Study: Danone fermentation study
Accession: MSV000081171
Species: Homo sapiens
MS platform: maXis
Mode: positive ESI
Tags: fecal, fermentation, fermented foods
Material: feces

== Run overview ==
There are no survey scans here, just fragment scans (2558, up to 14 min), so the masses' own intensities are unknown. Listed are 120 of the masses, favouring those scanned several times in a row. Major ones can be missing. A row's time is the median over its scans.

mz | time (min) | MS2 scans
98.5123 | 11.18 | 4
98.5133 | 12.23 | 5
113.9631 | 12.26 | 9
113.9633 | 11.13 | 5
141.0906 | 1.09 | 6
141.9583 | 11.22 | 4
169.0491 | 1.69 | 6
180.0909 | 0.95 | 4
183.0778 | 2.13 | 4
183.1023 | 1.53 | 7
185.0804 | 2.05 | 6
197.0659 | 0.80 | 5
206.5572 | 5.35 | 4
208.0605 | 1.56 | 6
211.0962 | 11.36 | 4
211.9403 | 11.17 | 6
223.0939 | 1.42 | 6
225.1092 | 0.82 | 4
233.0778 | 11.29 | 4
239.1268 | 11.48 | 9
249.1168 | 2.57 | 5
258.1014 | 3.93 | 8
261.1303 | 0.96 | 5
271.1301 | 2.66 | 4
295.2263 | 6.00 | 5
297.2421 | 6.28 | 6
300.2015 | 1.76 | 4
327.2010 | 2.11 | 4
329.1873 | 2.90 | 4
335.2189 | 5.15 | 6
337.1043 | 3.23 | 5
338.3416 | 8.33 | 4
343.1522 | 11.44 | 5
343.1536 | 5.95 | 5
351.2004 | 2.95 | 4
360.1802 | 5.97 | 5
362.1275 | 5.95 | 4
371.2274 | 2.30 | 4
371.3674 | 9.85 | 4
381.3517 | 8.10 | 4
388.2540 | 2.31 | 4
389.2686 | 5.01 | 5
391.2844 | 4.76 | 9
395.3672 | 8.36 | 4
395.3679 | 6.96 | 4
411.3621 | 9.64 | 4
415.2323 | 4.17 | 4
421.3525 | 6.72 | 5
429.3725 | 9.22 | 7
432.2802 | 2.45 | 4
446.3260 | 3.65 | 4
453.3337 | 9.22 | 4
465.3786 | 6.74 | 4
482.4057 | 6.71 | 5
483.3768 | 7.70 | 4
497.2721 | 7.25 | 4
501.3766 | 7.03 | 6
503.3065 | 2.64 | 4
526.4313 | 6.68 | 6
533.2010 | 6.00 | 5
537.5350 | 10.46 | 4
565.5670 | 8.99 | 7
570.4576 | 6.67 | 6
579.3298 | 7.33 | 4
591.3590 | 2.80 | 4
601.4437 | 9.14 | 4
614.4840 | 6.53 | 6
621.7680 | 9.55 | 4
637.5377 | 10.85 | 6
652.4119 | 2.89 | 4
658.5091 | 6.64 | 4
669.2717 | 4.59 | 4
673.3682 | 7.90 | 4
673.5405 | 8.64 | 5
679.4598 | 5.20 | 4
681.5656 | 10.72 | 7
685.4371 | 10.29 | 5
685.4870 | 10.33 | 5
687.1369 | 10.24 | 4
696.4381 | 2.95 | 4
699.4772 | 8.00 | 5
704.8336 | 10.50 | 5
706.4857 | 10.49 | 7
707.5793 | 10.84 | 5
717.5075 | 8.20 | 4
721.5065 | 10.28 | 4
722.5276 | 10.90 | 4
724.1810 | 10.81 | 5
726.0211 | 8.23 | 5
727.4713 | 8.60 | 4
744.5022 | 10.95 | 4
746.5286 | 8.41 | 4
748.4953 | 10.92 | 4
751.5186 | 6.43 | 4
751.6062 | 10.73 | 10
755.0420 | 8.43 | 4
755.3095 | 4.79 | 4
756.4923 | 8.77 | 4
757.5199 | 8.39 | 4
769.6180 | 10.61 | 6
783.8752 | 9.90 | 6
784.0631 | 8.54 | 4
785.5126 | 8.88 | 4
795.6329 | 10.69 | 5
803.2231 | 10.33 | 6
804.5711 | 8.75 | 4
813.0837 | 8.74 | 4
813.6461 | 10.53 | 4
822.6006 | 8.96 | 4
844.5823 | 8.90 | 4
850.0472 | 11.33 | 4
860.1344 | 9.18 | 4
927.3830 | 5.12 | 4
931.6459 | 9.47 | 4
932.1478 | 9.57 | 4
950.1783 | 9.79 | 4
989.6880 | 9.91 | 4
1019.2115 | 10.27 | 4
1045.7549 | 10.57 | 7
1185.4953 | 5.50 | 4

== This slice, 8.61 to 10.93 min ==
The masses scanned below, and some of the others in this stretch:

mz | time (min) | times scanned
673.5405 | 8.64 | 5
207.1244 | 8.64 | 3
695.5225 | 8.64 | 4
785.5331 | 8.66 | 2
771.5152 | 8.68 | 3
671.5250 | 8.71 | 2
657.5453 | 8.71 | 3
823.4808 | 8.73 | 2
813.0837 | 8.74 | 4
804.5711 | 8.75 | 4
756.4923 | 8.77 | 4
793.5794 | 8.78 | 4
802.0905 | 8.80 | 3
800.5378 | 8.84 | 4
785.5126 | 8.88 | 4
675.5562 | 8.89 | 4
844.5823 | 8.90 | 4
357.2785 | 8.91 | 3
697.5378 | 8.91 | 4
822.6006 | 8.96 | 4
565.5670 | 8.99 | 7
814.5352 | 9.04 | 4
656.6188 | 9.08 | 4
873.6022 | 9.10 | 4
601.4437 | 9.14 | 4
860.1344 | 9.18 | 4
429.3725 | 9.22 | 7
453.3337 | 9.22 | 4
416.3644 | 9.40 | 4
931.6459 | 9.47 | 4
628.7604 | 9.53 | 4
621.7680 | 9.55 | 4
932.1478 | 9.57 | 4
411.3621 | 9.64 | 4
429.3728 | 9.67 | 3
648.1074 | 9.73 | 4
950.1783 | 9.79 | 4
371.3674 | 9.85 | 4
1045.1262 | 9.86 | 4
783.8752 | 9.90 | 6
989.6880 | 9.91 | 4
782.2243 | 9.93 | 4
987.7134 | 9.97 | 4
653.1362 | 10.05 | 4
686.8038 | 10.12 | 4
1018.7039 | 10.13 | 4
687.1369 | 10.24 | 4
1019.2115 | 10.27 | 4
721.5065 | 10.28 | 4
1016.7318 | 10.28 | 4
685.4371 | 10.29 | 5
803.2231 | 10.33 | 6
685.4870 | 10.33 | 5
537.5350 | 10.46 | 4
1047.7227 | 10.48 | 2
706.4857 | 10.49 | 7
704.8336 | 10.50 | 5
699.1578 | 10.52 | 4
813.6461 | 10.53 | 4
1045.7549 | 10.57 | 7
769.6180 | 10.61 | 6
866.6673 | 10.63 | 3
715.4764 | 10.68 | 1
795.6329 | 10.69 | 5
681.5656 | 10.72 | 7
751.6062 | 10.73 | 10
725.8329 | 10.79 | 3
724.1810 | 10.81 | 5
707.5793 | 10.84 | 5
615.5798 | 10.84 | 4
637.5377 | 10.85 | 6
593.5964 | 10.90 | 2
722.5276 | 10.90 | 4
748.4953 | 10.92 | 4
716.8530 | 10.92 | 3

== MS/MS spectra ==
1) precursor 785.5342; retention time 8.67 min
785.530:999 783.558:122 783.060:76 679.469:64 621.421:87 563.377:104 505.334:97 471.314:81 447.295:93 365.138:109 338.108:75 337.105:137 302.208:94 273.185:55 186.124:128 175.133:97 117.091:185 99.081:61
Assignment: Fragments with one fitting formula: 117.091 C6H13O2+, 99.081 C6H11O+. No formula scored well. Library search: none.

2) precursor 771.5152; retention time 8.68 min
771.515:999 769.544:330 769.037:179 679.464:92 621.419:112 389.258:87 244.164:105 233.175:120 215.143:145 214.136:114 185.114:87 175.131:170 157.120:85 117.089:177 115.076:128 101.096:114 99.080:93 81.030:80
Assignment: Fragments with one fitting formula: 101.096 C6H13O+, 99.080 C6H11O+. No formula scored well. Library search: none.

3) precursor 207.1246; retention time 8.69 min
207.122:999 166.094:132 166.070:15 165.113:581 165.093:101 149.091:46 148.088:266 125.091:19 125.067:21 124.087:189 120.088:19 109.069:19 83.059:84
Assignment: Likely formula C10H14N4O ([M+H]+, ion C10H15N4O+). A better scan would help confirm this.
Peak formulas, by exact mass:
  83.059 C4H7N2+
  124.087 C6H10N3+ loss of C4H5NO
  165.113 C8H13N4+ loss of C2H2O
  207.122 C10H15N4O+ precursor

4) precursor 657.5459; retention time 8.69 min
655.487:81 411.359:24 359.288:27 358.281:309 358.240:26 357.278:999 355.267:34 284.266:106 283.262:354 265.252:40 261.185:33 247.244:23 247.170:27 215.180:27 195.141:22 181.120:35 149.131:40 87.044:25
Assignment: Likely formula C42H72O5 ([M+H]+, ion C42H73O5+). A better scan would help confirm this.
Peak formulas, by exact mass:
  265.252 C18H33O+
  283.262 C18H35O2+
  357.278 C24H37O2+
Chance of each structure for C42H72O5 [M+H]+:
  CCCCCCCCC=CCCCCCCCC(=O)OC1CCC2(C)C(CCC3C2CC(O)C2(C)C(C(C)CCC(=O)O)CCC32)C1 (0.23)
  CCCCCCCCC=CCCCCCCCC(=O)OC1CCC2(C)C(C1)CC(O)C1C2CCC2(C)C(C(C)CCC(=O)O)CCC12 (in silico) (0.06)
  CCCCCCCCC=CCCCCCCCC(=O)OC1CC2CC(O)CCC2(C)C2CCC3(C)C(C(C)CCC(=O)O)CCC3C12 (0.03)
  something else (0.68)

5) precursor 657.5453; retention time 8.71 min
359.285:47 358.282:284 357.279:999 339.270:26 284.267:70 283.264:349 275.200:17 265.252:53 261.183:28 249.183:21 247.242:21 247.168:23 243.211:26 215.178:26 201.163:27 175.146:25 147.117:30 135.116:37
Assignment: Likely formula C42H72O5 ([M+H]+, ion C42H73O5+).
Peak formulas, by exact mass:
  265.252 C18H33O+
  283.264 C18H35O2+
  357.279 C24H37O2+

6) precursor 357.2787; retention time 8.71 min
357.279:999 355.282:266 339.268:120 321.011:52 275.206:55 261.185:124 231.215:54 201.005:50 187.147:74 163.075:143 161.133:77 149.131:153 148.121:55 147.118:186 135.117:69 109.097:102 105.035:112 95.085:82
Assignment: Best ion formula, uncertain: C24H37O2+.

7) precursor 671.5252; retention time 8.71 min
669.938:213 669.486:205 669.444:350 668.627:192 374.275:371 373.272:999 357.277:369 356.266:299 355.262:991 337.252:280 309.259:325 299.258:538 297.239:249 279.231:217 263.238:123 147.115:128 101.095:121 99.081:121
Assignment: Best ion formula, uncertain: C42H71O6+.

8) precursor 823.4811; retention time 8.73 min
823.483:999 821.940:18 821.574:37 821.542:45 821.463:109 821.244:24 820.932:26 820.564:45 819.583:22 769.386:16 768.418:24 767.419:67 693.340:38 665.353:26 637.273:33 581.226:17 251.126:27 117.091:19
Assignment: Best ion formula, uncertain: C42H72NaO14+.

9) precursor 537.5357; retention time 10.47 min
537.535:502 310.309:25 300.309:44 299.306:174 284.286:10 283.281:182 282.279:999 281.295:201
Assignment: [M+H]+ of C34H68N2O2; a weak lead is N-[2-(hexadecanoylamino)ethyl]hexadecanamide, CCCCCCCCCCCCCCCC(=O)NCCNC(=O)CCCCCCCCCCCCCCC or something close to it.
Peak formulas, by exact mass:
  281.295 C18H37N2+
  282.279 C18H36NO+
  537.535 C34H69N2O2+ precursor

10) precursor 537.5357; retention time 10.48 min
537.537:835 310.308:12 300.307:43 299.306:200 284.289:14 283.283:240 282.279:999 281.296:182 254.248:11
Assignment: [M+H]+ of C34H68N2O2; a weak lead is N-[2-(hexadecanoylamino)ethyl]hexadecanamide, CCCCCCCCCCCCCCCC(=O)NCCNC(=O)CCCCCCCCCCCCCCC or something close to it.
Peak formulas, by exact mass:
  282.279 C18H36NO+
  299.306 C18H39N2O+
  537.537 C34H69N2O2+ precursor

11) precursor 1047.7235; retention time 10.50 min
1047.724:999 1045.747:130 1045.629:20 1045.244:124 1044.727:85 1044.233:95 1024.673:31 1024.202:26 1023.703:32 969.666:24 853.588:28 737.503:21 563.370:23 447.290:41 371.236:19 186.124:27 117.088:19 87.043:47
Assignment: Fragments with one fitting formula: 87.043 C4H7O2+. No formula scored well. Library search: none.

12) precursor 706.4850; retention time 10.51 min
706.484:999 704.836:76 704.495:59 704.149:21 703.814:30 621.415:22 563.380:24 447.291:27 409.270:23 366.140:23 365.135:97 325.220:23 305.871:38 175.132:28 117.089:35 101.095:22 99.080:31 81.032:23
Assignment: Fragments with one fitting formula: 99.080 C6H11O+. No formula scored well. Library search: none.

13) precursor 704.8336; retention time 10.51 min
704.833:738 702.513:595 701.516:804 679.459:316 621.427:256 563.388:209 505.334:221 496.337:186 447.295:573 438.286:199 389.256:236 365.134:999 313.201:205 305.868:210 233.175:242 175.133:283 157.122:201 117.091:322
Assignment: Fragments with one fitting formula: 157.122 C9H17O2+, 117.091 C6H13O2+. No formula scored well. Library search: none.

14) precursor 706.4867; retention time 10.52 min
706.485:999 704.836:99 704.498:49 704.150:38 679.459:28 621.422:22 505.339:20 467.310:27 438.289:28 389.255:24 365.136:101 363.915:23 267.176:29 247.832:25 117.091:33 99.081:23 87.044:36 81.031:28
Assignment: Fragments with one fitting formula: 117.091 C6H13O2+, 99.081 C6H11O+, 87.044 C4H7O2+. No formula scored well. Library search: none.

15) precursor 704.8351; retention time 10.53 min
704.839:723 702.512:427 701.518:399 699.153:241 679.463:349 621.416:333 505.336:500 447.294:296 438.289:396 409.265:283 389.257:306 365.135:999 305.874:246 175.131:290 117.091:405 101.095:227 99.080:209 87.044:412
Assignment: Fragments with one fitting formula: 117.091 C6H13O2+, 101.095 C6H13O+, 99.080 C6H11O+, 87.044 C4H7O2+. No formula scored well. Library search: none.

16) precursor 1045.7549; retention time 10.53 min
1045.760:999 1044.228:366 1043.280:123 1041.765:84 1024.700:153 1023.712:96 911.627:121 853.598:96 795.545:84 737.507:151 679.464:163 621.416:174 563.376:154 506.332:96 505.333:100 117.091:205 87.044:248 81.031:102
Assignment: Fragments with one fitting formula: 117.091 C6H13O2+, 87.044 C4H7O2+. No formula scored well. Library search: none.

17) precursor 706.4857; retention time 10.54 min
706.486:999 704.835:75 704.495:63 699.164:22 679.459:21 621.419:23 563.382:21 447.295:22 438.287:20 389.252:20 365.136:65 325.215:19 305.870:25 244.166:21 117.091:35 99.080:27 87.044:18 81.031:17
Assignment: Fragments with one fitting formula: 117.091 C6H13O2+, 99.080 C6H11O+, 87.044 C4H7O2+. No formula scored well. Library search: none.

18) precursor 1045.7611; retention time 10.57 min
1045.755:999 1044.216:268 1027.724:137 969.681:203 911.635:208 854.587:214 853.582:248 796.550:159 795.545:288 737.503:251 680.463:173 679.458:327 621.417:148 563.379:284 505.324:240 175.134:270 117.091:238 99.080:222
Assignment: Fragments with one fitting formula: 117.091 C6H13O2+, 99.080 C6H11O+. No formula scored well. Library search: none.

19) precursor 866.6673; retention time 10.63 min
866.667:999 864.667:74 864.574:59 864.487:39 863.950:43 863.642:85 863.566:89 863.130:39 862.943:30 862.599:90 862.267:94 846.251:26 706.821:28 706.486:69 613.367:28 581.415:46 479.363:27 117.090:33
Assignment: Best ion formula, uncertain: C48H93NNaO10+. Another ion of the same compound would help confirm this.

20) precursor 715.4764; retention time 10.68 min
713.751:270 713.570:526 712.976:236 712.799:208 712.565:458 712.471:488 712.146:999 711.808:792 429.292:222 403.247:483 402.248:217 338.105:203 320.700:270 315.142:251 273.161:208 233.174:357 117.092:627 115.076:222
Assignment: Fragments with one fitting formula: 115.076 C6H11O2+. No formula scored well. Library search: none.

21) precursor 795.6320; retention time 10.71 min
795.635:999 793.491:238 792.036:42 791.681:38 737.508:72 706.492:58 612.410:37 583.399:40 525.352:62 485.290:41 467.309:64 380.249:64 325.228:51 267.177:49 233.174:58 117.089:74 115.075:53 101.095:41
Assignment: Fragments with one fitting formula: 115.075 C6H11O2+. No formula scored well. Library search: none.

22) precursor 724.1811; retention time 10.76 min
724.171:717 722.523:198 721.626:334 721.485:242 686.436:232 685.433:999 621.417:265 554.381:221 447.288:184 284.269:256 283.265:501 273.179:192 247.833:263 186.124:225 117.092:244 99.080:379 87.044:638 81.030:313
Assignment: Fragments with one fitting formula: 99.080 C6H11O+, 87.044 C4H7O2+. No formula scored well. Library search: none.

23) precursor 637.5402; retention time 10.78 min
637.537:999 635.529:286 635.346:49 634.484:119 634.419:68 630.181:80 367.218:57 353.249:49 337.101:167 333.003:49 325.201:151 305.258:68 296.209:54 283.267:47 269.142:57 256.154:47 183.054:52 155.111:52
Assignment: Reads as inorganic or metal-containing ion. A better scan would help confirm this.

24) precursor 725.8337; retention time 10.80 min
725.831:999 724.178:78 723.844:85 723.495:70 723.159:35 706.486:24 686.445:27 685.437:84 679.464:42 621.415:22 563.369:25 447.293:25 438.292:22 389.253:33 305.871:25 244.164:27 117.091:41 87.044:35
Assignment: Fragments with one fitting formula: 117.091 C6H13O2+, 87.044 C4H7O2+. No formula scored well. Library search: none.

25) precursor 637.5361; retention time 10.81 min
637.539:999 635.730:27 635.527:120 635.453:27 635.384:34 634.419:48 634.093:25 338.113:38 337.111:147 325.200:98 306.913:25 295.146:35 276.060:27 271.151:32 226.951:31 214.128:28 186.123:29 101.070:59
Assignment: Reads as inorganic or metal-containing ion. A better scan would help confirm this.

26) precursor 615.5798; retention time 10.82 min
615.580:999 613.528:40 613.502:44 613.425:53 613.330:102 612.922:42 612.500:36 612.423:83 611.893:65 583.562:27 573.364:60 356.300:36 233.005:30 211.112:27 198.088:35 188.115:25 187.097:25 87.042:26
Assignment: Best ion formula, uncertain: C38H76N2NaO2+. Another ion of the same compound would help confirm this.

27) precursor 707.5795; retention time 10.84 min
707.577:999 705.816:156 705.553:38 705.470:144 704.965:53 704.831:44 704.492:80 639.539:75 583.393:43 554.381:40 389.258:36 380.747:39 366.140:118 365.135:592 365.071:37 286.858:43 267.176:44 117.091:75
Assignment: Fragments with one fitting formula: 117.091 C6H13O2+. No formula scored well. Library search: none.

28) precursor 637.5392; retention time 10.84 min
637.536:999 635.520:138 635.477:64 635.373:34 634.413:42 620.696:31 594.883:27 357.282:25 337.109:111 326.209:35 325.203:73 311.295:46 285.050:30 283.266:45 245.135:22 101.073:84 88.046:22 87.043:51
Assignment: Reads as inorganic or metal-containing ion. A better scan would help confirm this.

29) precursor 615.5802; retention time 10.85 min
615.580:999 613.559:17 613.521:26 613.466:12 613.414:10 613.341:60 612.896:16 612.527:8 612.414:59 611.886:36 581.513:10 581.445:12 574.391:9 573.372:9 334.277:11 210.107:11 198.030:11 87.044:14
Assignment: Best ion formula, uncertain: C38H76N2NaO2+. Another ion of the same compound would help confirm this.

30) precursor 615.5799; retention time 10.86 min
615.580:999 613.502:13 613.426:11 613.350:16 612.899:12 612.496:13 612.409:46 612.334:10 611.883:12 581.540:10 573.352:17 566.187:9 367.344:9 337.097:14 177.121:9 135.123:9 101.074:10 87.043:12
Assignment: Best ion formula, uncertain: C38H76N2NaO2+. Another ion of the same compound would help confirm this.

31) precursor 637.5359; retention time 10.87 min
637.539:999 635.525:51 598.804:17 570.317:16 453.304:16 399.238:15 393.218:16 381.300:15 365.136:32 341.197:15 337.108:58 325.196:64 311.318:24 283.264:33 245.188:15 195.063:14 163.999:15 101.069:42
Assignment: Reads as inorganic or metal-containing ion. A better scan would help confirm this.

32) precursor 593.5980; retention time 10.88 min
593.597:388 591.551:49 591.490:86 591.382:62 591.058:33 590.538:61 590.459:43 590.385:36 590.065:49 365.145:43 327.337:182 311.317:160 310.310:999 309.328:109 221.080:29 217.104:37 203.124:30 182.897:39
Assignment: [M+H]+ of C38H76N2O2; a weak lead is CCCCCCCCCCCCCCCCCC(=O)NCCNC(=O)CCCCCCCCCCCCCCCCC or something close to it. A better scan would help confirm this.
Peak formulas, by exact mass:
  310.310 C20H40NO+
  327.337 C20H43N2O+
  593.597 C38H77N2O2+ precursor

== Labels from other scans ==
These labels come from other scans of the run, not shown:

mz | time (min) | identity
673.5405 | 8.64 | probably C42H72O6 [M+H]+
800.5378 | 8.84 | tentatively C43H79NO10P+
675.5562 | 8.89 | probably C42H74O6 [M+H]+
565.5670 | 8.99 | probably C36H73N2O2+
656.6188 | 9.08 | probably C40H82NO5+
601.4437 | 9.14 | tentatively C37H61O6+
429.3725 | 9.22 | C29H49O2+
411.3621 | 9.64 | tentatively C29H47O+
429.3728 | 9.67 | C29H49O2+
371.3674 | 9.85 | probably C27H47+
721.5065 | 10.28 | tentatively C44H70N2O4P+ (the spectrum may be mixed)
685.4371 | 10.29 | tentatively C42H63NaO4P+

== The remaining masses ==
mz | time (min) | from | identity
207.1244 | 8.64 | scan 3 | probably C10H14N4O [M+H]+
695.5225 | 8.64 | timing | probably [M+Na]+ of the molecule that gives 673.5405 (C42H72O6)
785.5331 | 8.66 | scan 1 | unknown
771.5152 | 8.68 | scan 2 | unknown
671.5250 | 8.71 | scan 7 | tentatively C42H71O6+
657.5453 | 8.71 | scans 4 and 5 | probably C42H72O5 [M+H]+
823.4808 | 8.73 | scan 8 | tentatively C42H72NaO14+
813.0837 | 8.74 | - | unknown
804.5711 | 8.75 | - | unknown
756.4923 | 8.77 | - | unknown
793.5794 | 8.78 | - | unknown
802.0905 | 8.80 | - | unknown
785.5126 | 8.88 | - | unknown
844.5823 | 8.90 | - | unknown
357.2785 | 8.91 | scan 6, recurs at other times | tentatively C24H37O2+ (perhaps background, or a peak's tail)
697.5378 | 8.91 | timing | probably [M+Na]+ of the molecule that gives 675.5562 (C42H74O6)
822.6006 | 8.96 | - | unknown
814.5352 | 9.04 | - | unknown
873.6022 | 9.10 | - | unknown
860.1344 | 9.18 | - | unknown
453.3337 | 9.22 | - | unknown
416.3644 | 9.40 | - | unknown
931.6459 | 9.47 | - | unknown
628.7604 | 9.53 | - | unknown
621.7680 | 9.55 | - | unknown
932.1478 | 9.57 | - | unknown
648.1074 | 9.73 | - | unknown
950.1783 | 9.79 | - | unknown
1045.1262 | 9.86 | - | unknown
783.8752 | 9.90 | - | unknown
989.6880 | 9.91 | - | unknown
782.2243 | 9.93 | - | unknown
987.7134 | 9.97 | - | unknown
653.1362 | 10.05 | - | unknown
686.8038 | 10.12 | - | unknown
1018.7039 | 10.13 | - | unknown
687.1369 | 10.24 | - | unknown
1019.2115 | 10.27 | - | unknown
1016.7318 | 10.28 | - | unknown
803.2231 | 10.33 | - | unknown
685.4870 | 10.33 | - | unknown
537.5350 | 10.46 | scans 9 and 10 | tentatively N-[2-(hexadecanoylamino)ethyl]hexadecanamide or an isomer, C34H68N2O2 [M+H]+, usually a lab contaminant
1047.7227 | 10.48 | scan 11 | unknown
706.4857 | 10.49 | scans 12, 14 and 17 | unknown
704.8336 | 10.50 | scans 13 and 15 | unknown
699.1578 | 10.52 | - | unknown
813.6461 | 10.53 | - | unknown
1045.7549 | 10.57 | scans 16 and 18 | unknown
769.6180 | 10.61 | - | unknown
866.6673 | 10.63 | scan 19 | tentatively C48H93NNaO10+
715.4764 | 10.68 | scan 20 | unknown
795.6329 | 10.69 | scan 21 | unknown
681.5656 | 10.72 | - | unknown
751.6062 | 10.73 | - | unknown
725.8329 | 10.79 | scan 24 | unknown
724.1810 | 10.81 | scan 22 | unknown
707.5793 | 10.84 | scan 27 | unknown
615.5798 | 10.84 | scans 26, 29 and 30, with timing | probably [M+Na]+ of the molecule that gives 593.5964 (C38H76N2O2), usually a lab contaminant
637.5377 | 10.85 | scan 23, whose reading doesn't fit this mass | unknown
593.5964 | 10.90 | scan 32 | tentatively CCCCCCCCCCCCCCCCCC(=O)NCCNC(=O)CCCCCCCCCCCCCCCCC or an isomer, C38H76N2O2 [M+H]+, usually a lab contaminant
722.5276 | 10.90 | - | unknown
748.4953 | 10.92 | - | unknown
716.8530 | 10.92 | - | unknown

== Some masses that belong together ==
- At 8.64 min, 2 masses probably come from one molecule, C42H72O6: 673.5405 [M+H]+ and 695.5225 [M+Na]+.
- At 8.89 min, 2 masses probably come from one molecule, C42H74O6: 675.5562 [M+H]+ and 697.5378 [M+Na]+.
- At 10.90 min, 2 masses probably come from one molecule, tentatively CCCCCCCCCCCCCCCCCC(=O)NCCNC(=O)CCCCCCCCCCCCCCCCC or an isomer (C38H76N2O2), usually a lab contaminant: 593.5964 [M+H]+ and 615.5798 [M+Na]+.